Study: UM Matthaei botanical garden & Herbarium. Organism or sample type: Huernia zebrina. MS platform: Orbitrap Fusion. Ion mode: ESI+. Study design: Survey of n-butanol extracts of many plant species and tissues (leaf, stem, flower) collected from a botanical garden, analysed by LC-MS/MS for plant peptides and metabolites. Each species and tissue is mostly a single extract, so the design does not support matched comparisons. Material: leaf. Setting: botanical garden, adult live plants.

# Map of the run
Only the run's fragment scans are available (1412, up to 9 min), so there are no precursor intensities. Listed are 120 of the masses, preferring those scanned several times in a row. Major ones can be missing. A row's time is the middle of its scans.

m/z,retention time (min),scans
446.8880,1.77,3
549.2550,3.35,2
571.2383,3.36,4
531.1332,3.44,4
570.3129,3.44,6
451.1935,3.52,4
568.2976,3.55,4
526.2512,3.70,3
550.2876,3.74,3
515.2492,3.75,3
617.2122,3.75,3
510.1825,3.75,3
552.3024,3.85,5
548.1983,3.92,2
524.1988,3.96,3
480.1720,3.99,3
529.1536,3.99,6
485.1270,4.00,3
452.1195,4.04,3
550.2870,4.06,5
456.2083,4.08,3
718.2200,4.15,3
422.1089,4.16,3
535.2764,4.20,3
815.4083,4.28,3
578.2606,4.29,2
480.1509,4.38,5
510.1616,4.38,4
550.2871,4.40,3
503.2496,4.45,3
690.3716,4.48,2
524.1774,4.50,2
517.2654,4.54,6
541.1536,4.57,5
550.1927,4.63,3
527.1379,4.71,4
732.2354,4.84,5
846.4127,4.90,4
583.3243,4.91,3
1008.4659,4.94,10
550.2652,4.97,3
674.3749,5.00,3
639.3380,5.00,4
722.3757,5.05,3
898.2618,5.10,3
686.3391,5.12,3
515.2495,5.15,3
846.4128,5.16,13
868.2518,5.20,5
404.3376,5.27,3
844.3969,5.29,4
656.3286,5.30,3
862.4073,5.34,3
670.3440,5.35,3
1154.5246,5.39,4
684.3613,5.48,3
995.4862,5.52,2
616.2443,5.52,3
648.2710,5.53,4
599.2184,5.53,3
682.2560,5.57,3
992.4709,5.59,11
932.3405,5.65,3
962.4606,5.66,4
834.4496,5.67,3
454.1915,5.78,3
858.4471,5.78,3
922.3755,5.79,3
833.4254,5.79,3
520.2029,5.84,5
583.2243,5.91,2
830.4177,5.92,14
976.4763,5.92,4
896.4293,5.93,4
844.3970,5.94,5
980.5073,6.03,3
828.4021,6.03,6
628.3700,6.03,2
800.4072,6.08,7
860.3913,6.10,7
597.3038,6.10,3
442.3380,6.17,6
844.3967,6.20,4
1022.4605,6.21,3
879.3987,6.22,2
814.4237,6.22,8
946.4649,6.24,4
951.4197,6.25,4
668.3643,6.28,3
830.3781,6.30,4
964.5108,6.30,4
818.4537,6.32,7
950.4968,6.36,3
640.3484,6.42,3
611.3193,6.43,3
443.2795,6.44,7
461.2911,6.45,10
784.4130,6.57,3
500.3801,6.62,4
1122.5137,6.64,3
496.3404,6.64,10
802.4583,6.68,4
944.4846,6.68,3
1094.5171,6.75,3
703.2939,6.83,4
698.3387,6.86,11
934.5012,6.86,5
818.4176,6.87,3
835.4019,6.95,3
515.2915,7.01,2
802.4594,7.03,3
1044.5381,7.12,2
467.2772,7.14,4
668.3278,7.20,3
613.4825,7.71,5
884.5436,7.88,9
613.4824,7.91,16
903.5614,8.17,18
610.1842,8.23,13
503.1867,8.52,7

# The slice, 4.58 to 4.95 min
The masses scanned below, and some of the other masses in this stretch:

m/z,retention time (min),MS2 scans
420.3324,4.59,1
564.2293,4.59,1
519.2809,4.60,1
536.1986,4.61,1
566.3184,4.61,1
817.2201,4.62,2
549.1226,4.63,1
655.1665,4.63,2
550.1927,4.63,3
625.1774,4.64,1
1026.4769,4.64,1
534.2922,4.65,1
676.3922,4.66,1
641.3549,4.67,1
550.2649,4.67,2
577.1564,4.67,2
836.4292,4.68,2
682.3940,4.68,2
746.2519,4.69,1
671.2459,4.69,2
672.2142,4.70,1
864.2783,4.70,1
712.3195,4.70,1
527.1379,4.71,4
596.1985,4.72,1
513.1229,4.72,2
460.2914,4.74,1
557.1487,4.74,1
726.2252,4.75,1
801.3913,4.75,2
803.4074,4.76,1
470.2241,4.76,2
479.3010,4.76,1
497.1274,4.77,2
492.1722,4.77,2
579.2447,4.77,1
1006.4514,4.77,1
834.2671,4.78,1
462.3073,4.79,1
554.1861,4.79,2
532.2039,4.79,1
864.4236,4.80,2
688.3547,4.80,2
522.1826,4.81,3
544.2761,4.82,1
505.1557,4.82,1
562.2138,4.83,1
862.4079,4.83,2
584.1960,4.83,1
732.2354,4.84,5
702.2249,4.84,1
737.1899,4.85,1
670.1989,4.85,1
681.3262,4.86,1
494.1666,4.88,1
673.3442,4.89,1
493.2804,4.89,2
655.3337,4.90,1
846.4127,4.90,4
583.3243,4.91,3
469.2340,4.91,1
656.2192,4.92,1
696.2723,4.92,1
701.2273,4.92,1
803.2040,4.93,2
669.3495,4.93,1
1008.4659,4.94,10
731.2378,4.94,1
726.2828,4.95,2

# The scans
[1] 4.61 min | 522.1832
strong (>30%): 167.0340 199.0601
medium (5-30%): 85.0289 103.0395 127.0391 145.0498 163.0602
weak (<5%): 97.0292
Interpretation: Tentative composition C21H32NO14+.
Peak assignments:
- 199.0601: C9H11O5+
- 167.0340: C8H7O4+
- 163.0602: C6H11O5+
- 103.0395: C4H7O3+
- 85.0289: C4H5O2+

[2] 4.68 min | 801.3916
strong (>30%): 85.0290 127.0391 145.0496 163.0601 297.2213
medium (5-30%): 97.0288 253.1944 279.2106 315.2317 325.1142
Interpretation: Composition C39H61O17+; not identified further. Likely class: Steroids and steroid derivatives.
Peak assignments:
- 325.1142: C12H21O10+
- 315.2317: C21H31O2+
- 297.2213: C21H29O+
- 279.2106: C21H27+
- 253.1944: C19H25+
- 163.0601: C6H11O5+
- 97.0288: C5H5O2+
- 85.0290: C4H5O2+

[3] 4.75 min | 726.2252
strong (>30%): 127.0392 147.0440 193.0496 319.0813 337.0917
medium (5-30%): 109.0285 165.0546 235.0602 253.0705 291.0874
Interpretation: Likely formula C32H36O18 ([M+NH4]+, ion C32H40NO18+).
Peak assignments:
- 337.0917: C16H17O8+
- 319.0813: C16H15O7+
- 291.0874: C15H15O6+
- 253.0705: C12H13O6+
- 235.0602: C12H11O5+
- 193.0496: C10H9O4+
- 165.0546: C9H9O3+
- 147.0440: C9H7O2+
- 109.0285: C6H5O2+

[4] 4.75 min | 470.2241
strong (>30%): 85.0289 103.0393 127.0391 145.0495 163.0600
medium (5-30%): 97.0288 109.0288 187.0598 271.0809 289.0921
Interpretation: Likely formula C19H32O12 ([M+NH4]+, ion C19H36NO12+).
Peak assignments:
- 187.0598: C8H11O5+
- 163.0600: C6H11O5+
- 109.0288: C6H5O2+
- 103.0393: C4H7O3+
- 97.0288: C5H5O2+
- 85.0289: C4H5O2+

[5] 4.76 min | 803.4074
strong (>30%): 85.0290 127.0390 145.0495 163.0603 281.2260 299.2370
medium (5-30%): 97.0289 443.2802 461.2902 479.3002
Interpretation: Likely formula C39H62O17 ([M+H]+, ion C39H63O17+). Likely class: Steroids and steroid derivatives.
Peak assignments:
- 479.3002: C27H43O7+
- 461.2902: C27H41O6+
- 443.2802: C27H39O5+
- 299.2370: C21H31O+
- 281.2260: C21H29+
- 163.0603: C6H11O5+
- 97.0289: C5H5O2+
- 85.0290: C4H5O2+

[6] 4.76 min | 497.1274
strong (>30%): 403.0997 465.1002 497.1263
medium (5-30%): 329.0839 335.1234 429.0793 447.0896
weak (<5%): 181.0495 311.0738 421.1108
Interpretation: Likely formula C20H26O13 ([M+Na]+, ion C20H26NaO13+). Another ion of the same compound would help confirm this.
Peak assignments:
- 497.1263: precursor
- 465.1002: C19H22NaO12+
- 403.0997: C18H20NaO9+
- 329.0839: C12H18NaO9+

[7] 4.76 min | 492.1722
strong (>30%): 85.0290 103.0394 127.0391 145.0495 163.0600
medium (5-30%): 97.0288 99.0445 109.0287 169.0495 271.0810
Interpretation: Appears at about the same time as scan 6, and the two masses fit one molecule, C20H26O13, as [M+Na]+ there and [M+NH4]+ here. That would make the ion C20H30NO13+.
Peak assignments:
- 271.0810: C12H15O7+
- 169.0495: C8H9O4+
- 163.0600: C6H11O5+
- 109.0287: C6H5O2+
- 103.0394: C4H7O3+
- 99.0445: C5H7O2+
- 97.0288: C5H5O2+
- 85.0290: C4H5O2+

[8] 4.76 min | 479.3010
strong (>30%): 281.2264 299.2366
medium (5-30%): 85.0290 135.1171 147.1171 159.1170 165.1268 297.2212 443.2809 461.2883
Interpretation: Tentative composition C27H43O7+. Likely class: Steroids and steroid derivatives.
Peak assignments:
- 461.2883: C27H41O6+
- 443.2809: C27H39O5+
- 299.2366: C21H31O+
- 297.2212: C21H29O+
- 281.2264: C21H29+
- 165.1268: C11H17O+
- 159.1170: C12H15+
- 147.1171: C11H15+
- 135.1171: C10H15+
- 85.0290: C4H5O2+

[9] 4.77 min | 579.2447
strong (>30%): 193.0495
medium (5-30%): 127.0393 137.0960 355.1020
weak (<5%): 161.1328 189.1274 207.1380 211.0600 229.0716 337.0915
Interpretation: Tentative composition C29H39O12+.
Peak assignments:
- 355.1020: C16H19O9+
- 337.0915: C16H17O8+
- 229.0716: C10H13O6+
- 211.0600: C10H11O5+
- 193.0495: C10H9O4+
- 137.0960: C9H13O+

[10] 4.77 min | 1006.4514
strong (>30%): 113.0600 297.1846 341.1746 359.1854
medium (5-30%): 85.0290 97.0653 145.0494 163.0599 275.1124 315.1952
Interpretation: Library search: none. No confident formula. Small ions: 113.0600 C6H9O2+, 97.0653 C6H9O+, 85.0290 C4H5O2+.

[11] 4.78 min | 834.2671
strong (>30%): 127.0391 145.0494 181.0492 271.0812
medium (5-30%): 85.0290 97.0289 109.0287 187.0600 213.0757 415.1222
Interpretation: Tentative composition C35H48NO22+.
Peak assignments:
- 415.1222: C18H23O11+
- 271.0812: C12H15O7+
- 213.0757: C10H13O5+
- 187.0600: C8H11O5+
- 181.0492: C9H9O4+
- 109.0287: C6H5O2+
- 97.0289: C5H5O2+
- 85.0290: C4H5O2+

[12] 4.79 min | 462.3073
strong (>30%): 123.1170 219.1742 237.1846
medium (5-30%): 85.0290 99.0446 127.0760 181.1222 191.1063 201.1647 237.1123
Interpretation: Likely formula C23H40O8 ([M+NH4]+, ion C23H44NO8+). This scan alone may not settle the call.
Peak assignments:
- 237.1846: C15H25O2+
- 237.1123: C13H17O4+
- 219.1742: C15H23O+
- 201.1647: C15H21+
- 191.1063: C12H15O2+
- 181.1222: C11H17O2+
- 127.0760: C7H11O2+
- 123.1170: C9H15+
- 99.0446: C5H7O2+
- 85.0290: C4H5O2+

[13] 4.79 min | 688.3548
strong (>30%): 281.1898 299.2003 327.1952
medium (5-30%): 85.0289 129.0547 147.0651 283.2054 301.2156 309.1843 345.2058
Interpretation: Likely formula C33H50O14 ([M+NH4]+, ion C33H54NO14+). Likely class: Steroids and steroid derivatives.
Peak assignments:
- 345.2058: C21H29O4+
- 327.1952: C21H27O3+
- 309.1843: C21H25O2+
- 301.2156: C20H29O2+
- 299.2003: C20H27O2+
- 283.2054: C20H27O+
- 281.1898: C20H25O+
- 147.0651: C6H11O4+
- 129.0547: C6H9O3+
- 85.0289: C4H5O2+

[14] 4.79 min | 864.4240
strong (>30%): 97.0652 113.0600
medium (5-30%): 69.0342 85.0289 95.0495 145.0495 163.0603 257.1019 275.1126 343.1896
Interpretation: Likely formula C40H62O19 ([M+NH4]+, ion C40H66NO19+).
Peak assignments:
- 343.1896: C21H27O4+
- 275.1126: C12H19O7+
- 257.1019: C12H17O6+
- 163.0603: C6H11O5+
- 113.0600: C6H9O2+
- 97.0652: C6H9O+
- 95.0495: C6H7O+
- 85.0289: C4H5O2+
- 69.0342: C4H5O+

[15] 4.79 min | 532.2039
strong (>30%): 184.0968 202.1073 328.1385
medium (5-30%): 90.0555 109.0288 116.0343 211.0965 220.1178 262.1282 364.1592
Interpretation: Likely formula C23H33NO13 ([M+H]+, ion C23H34NO13+). Likely class: Tannins.
Structure candidates for C23H33NO13 [M+H]+, most likely first:
- 18% COc1cc(C(=O)O)ccc1OC1OC(COC(=O)CCNC(=O)C(O)C(C)(C)CO)C(O)C(O)C1O (in silico)
- 82% not listed
Peak assignments:
- 364.1592: C15H26NO9+
- 328.1385: C15H22NO7+
- 262.1282: C11H20NO6+
- 220.1178: C9H18NO5+
- 211.0965: C11H15O4+
- 202.1073: C9H16NO4+
- 184.0968: C9H14NO3+
- 116.0343: C4H6NO3+
- 109.0288: C6H5O2+
- 90.0555: C3H8NO2+

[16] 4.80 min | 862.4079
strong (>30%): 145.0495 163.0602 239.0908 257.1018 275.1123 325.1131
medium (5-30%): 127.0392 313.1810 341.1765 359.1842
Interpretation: Likely formula C40H60O19 ([M+NH4]+, ion C40H64NO19+).
Peak assignments:
- 359.1842: C21H27O5+
- 341.1765: C21H25O4+
- 325.1131: C12H21O10+
- 313.1810: C20H25O3+
- 275.1123: C12H19O7+
- 257.1018: C12H17O6+
- 239.0908: C12H15O5+
- 163.0602: C6H11O5+

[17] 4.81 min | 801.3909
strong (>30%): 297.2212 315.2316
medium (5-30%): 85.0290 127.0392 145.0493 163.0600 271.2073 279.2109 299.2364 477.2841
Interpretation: Likely formula C39H60O17 ([M+H]+, ion C39H61O17+). Likely class: Steroids and steroid derivatives.
Structure candidates for C39H60O17 [M+H]+, most likely first:
- 7% CC(=O)C1=CCC2C3CC=C4CC(OC5OC(CO)C(O)C(OC6OC(CO)C(O)C(O)C6O)C5OC5OC(CO)C(O)C(O)C5O)CCC4(C)C3CCC12C (in silico)
- 3% CC(=O)C1=CCC2C3CC=C4CC(OC5OC(COC6OC(CO)C(O)C(O)C6O)C(O)C(O)C5OC5OC(CO)C(O)C(O)C5O)CCC4(C)C3CCC12C (in silico)
- 90% not listed
Peak assignments:
- 477.2841: C27H41O7+
- 315.2316: C21H31O2+
- 299.2364: C21H31O+
- 297.2212: C21H29O+
- 279.2109: C21H27+
- 271.2073: C19H27O+
- 163.0600: C6H11O5+
- 85.0290: C4H5O2+

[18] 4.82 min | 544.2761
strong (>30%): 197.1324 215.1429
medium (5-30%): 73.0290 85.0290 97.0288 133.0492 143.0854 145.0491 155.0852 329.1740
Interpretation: Likely formula C26H38O11 ([M+NH4]+, ion C26H42NO11+). Likely class: Prenol lipids.
Peak assignments:
- 215.1429: C15H19O+
- 197.1324: C15H17+
- 155.0852: C12H11+
- 143.0854: C11H11+
- 133.0492: C5H9O4+
- 97.0288: C5H5O2+
- 85.0290: C4H5O2+
- 73.0290: C3H5O2+

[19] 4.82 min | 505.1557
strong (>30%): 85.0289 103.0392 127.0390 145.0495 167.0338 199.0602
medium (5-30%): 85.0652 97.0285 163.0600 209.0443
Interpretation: Composition C21H29O14+; not identified further.
Peak assignments:
- 209.0443: C10H9O5+
- 199.0602: C9H11O5+
- 167.0338: C8H7O4+
- 163.0600: C6H11O5+
- 103.0392: C4H7O3+
- 97.0285: C5H5O2+
- 85.0652: C5H9O+
- 85.0289: C4H5O2+

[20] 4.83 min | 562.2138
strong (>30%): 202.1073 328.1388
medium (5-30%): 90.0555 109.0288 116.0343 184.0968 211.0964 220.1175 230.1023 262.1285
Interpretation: The ion is best explained as C24H36NO14+.
Peak assignments:
- 328.1388: C15H22NO7+
- 262.1285: C11H20NO6+
- 230.1023: C10H16NO5+
- 220.1175: C9H18NO5+
- 211.0964: C11H15O4+
- 202.1073: C9H16NO4+
- 184.0968: C9H14NO3+
- 109.0288: C6H5O2+

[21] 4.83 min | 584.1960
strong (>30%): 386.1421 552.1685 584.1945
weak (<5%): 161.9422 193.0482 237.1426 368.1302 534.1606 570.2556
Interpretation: Composition C26H34NO14+; not identified further. This scan alone may not settle the call.

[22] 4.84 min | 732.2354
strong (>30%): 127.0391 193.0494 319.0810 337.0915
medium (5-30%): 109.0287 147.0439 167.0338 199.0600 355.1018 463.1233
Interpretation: Likely formula C31H38O19 ([M+NH4]+, ion C31H42NO19+).
Peak assignments:
- 463.1233: C22H23O11+
- 355.1018: C16H19O9+
- 337.0915: C16H17O8+
- 319.0810: C16H15O7+
- 199.0600: C9H11O5+
- 193.0494: C10H9O4+
- 167.0338: C8H7O4+
- 147.0439: C9H7O2+
- 109.0287: C6H5O2+

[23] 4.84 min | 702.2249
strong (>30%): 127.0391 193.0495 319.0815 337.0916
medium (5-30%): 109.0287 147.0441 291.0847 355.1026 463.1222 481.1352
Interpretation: Likely formula C30H36O18 ([M+NH4]+, ion C30H40NO18+).
Structure candidates for C30H36O18 [M+NH4]+, most likely first:
- 14% COc1cc(C2Oc3cc(O)cc(OC4OC(COC(C)=O)C(O)C(O)C4O)c3C=C2OC2OC(CO)C(O)C(O)C2O)cc(O)c1O
- 86% not listed
Peak assignments:
- 481.1352: C22H25O12+
- 463.1222: C22H23O11+
- 355.1026: C16H19O9+
- 337.0916: C16H17O8+
- 319.0815: C16H15O7+
- 193.0495: C10H9O4+
- 147.0441: C9H7O2+
- 109.0287: C6H5O2+

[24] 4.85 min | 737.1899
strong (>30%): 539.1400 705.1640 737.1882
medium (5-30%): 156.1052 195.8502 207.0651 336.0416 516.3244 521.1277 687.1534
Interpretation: Comes out with scan 22, and together they fit one molecule, C31H38O19, as [M+NH4]+ there and [M+Na]+ here. The ion is then C31H38NaO19+.
Peak assignments:
- 737.1882: precursor
- 705.1640: C30H34NaO18+
- 207.0651: C11H11O4+

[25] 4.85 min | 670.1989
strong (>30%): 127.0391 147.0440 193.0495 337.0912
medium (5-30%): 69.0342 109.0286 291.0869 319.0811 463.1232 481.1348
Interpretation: Likely formula C29H32O17 ([M+NH4]+, ion C29H36NO17+).
Peak assignments:
- 481.1348: C22H25O12+
- 463.1232: C22H23O11+
- 337.0912: C16H17O8+
- 319.0811: C16H15O7+
- 291.0869: C15H15O6+
- 193.0495: C10H9O4+
- 147.0440: C9H7O2+
- 109.0286: C6H5O2+
- 69.0342: C4H5O+

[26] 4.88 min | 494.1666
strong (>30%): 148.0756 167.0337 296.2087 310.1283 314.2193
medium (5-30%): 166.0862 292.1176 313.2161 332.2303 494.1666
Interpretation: Tentative composition C23H28NO11+. This scan alone may not settle the call.
Peak assignments:
- 494.1666: precursor
- 310.1283: C15H20NO6+
- 292.1176: C15H18NO5+
- 167.0337: C8H7O4+
- 166.0862: C9H12NO2+

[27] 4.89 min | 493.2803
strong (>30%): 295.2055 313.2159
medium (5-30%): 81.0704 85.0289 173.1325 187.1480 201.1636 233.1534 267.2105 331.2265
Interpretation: Composition C27H41O8+; not identified further.
Peak assignments:
- 331.2265: C21H31O3+
- 313.2159: C21H29O2+
- 295.2055: C21H27O+
- 267.2105: C20H27+
- 233.1534: C15H21O2+
- 201.1636: C15H21+
- 187.1480: C14H19+
- 173.1325: C13H17+
- 85.0289: C4H5O2+
- 81.0704: C6H9+

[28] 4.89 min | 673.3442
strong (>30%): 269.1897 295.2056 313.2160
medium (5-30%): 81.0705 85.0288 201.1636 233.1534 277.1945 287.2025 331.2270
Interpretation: Tentative composition C33H53O14+. Likely class: Steroids and steroid derivatives.
Structure candidates for C33H52O14 [M+H]+, most likely first:
- 12% CC(=O)C1CC(O)C2(O)C3CC=C4CC(OC5OC(CO)C(O)C(O)C5OC5OC(CO)C(O)C(O)C5O)CCC4(C)C3CCC12C
- 88% not listed
Peak assignments:
- 331.2270: C21H31O3+
- 313.2160: C21H29O2+
- 295.2056: C21H27O+
- 277.1945: C21H25+
- 269.1897: C19H25O+
- 233.1534: C15H21O2+
- 201.1636: C15H21+
- 85.0288: C4H5O2+
- 81.0705: C6H9+

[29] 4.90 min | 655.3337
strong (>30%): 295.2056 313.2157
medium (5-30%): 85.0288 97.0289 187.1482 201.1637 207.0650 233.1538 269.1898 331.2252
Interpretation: Tentative composition C33H51O13+.
Peak assignments:
- 313.2157: C21H29O2+
- 295.2056: C21H27O+
- 269.1898: C19H25O+
- 233.1538: C15H21O2+
- 207.0650: C11H11O4+
- 201.1637: C15H21+
- 187.1482: C14H19+
- 97.0289: C5H5O2+
- 85.0288: C4H5O2+

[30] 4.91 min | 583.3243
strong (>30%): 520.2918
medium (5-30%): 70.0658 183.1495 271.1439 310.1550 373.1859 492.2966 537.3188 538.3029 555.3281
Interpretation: Likely formula C30H42N6O6 ([M+H]+, ion C30H43N6O6+). Likely class: Carboxylic acids and derivatives.
Peak assignments:
- 555.3281: C29H43N6O5+
- 538.3029: C29H40N5O5+
- 537.3188: C29H41N6O4+
- 520.2918: C29H38N5O4+
- 492.2966: C28H38N5O3+
- 373.1859: C19H25N4O4+
- 310.1550: C18H20N3O2+
- 271.1439: C16H19N2O2+
- 183.1495: C10H19N2O+
- 70.0658: C4H8N+

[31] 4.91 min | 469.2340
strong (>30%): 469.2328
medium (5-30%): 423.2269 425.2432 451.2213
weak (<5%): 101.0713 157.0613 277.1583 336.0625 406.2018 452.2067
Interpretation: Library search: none. Candidate ion formulas, none certain: C26H33N2O6+, score 0.84; C18H37N4O8S+, score 0.10. If right, neutral C26H32N2O6, [M+H]+. Under C26H33N2O6+: fragment formulas: 452.2067 C26H30NO6+, 451.2213 C26H31N2O5+, 425.2432 C25H33N2O4+, 423.2269 C25H31N2O4+, 406.2018 C25H28NO4+, 277.1583 C20H21O+, 157.0613 C6H9N2O3+, 101.0713 C4H9N2O+. Mass differences fit NH3 to 452.2067, CO2 to 425.2432.

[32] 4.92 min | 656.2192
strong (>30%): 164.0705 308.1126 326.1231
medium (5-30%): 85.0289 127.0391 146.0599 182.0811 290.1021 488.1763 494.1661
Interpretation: Tentative composition C29H38NO16+.
Peak assignments:
- 494.1661: C23H28NO11+
- 488.1763: C21H30NO12+
- 326.1231: C15H20NO7+
- 308.1126: C15H18NO6+
- 290.1021: C15H16NO5+
- 182.0811: C9H12NO3+
- 164.0705: C9H10NO2+
- 146.0599: C9H8NO+
- 85.0289: C4H5O2+

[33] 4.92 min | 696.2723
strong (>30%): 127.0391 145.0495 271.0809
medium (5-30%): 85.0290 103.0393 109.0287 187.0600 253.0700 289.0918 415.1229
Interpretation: Likely formula C29H42O18 ([M+NH4]+, ion C29H46NO18+).
Peak assignments:
- 415.1229: C18H23O11+
- 289.0918: C12H17O8+
- 271.0809: C12H15O7+
- 253.0700: C12H13O6+
- 187.0600: C8H11O5+
- 109.0287: C6H5O2+
- 103.0393: C4H7O3+
- 85.0290: C4H5O2+

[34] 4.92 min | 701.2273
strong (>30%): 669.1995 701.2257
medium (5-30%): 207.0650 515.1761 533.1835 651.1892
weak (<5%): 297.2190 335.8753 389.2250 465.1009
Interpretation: Elutes with scan 33, and the two masses fit one molecule, C29H42O18, as [M+NH4]+ there and [M+Na]+ here. That would make the ion C29H42NaO18+.
Peak assignments:
- 701.2257: precursor
- 669.1995: C28H38NaO17+
- 533.1835: C21H34NaO14+
- 465.1009: C19H22NaO12+
- 207.0650: C11H11O4+

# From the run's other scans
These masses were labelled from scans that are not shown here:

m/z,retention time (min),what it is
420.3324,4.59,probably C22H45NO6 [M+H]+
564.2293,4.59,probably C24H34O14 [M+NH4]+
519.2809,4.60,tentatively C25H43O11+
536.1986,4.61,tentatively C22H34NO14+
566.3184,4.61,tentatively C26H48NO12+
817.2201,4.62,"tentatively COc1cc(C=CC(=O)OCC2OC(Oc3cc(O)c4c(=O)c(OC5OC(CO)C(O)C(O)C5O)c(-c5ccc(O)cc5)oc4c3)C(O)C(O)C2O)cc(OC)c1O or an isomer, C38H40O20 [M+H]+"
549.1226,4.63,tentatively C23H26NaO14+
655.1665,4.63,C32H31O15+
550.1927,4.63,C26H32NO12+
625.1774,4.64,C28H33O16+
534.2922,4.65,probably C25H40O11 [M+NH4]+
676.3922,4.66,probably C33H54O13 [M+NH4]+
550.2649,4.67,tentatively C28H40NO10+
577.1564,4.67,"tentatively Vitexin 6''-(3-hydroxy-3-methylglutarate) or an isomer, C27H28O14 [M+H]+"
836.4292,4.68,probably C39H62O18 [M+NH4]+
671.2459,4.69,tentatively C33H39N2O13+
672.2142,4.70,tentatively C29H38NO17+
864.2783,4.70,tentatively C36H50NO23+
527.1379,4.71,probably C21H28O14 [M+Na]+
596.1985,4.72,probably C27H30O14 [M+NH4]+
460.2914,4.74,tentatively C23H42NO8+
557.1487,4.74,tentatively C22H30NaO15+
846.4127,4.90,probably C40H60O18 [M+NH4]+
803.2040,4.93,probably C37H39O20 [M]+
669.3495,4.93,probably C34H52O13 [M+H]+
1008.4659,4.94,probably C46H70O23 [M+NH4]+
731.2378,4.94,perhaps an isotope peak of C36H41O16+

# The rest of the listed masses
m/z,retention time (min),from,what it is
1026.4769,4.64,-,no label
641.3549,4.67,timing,probably [M+H-H2O]+ of the molecule that gives 676.3922 (C33H54O13)
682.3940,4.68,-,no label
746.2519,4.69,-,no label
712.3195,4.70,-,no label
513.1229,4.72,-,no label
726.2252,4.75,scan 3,probably C32H36O18 [M+NH4]+
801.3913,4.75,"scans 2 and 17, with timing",probably [M+H-H2O]+ of the molecule that gives 836.4292 (C39H62O18)
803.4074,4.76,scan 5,probably C39H62O17 [M+H]+
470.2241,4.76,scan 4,probably C19H32O12 [M+NH4]+
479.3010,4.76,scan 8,tentatively C27H43O7+
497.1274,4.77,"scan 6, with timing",probably [M+Na]+ of the molecule that gives 492.1722 (C20H26O13)
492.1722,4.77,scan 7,probably C20H26O13 [M+NH4]+
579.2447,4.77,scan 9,tentatively C29H39O12+
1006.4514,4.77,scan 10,no label
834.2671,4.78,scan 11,tentatively C35H48NO22+
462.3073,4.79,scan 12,probably C23H40O8 [M+NH4]+
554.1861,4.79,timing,probably [M+Na]+ of the molecule that gives 532.2039 (C23H33NO13)
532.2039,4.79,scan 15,probably C23H33NO13 [M+H]+
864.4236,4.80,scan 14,probably C40H62O19 [M+NH4]+
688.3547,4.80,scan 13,probably C33H50O14 [M+NH4]+
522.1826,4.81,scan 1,tentatively C21H32NO14+
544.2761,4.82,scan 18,probably C26H38O11 [M+NH4]+
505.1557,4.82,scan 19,C21H29O14+
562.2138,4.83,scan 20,C24H36NO14+
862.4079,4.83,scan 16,probably C40H60O19 [M+NH4]+
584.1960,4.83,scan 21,probably C26H34NO14+
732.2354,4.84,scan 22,probably C31H38O19 [M+NH4]+
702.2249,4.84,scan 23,probably C30H36O18 [M+NH4]+
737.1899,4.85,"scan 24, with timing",probably [M+Na]+ of the molecule that gives 732.2354 (C31H38O19)
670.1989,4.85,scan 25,probably C29H32O17 [M+NH4]+
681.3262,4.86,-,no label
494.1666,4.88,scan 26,tentatively C23H28NO11+
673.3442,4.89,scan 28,tentatively C33H53O14+
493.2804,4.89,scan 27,C27H41O8+
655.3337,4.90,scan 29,tentatively C33H51O13+
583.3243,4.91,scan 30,probably C30H42N6O6 [M+H]+
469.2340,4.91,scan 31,no label
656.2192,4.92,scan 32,tentatively C29H38NO16+
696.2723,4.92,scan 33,probably C29H42O18 [M+NH4]+
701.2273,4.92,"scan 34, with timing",probably [M+Na]+ of the molecule that gives 696.2723 (C29H42O18)
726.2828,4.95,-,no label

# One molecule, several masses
- At 4.66 min, 2 masses probably come from one molecule, C33H54O13: 676.3922 [M+NH4]+ and 641.3549 [M+H-H2O]+.
- At 4.68 min, 2 masses probably come from one molecule, C39H62O18: 836.4292 [M+NH4]+ and 801.3913 [M+H-H2O]+.
- At 4.77 min, 2 masses probably come from one molecule, C20H26O13: 492.1722 [M+NH4]+ and 497.1274 [M+Na]+.
- At 4.79 min, 2 masses probably come from one molecule, C23H33NO13: 532.2039 [M+H]+ and 554.1861 [M+Na]+.
- At 4.84 min, 2 masses probably come from one molecule, C31H38O19: 732.2354 [M+NH4]+ and 737.1899 [M+Na]+.
- At 4.92 min, 2 masses probably come from one molecule, C29H42O18: 696.2723 [M+NH4]+ and 701.2273 [M+Na]+.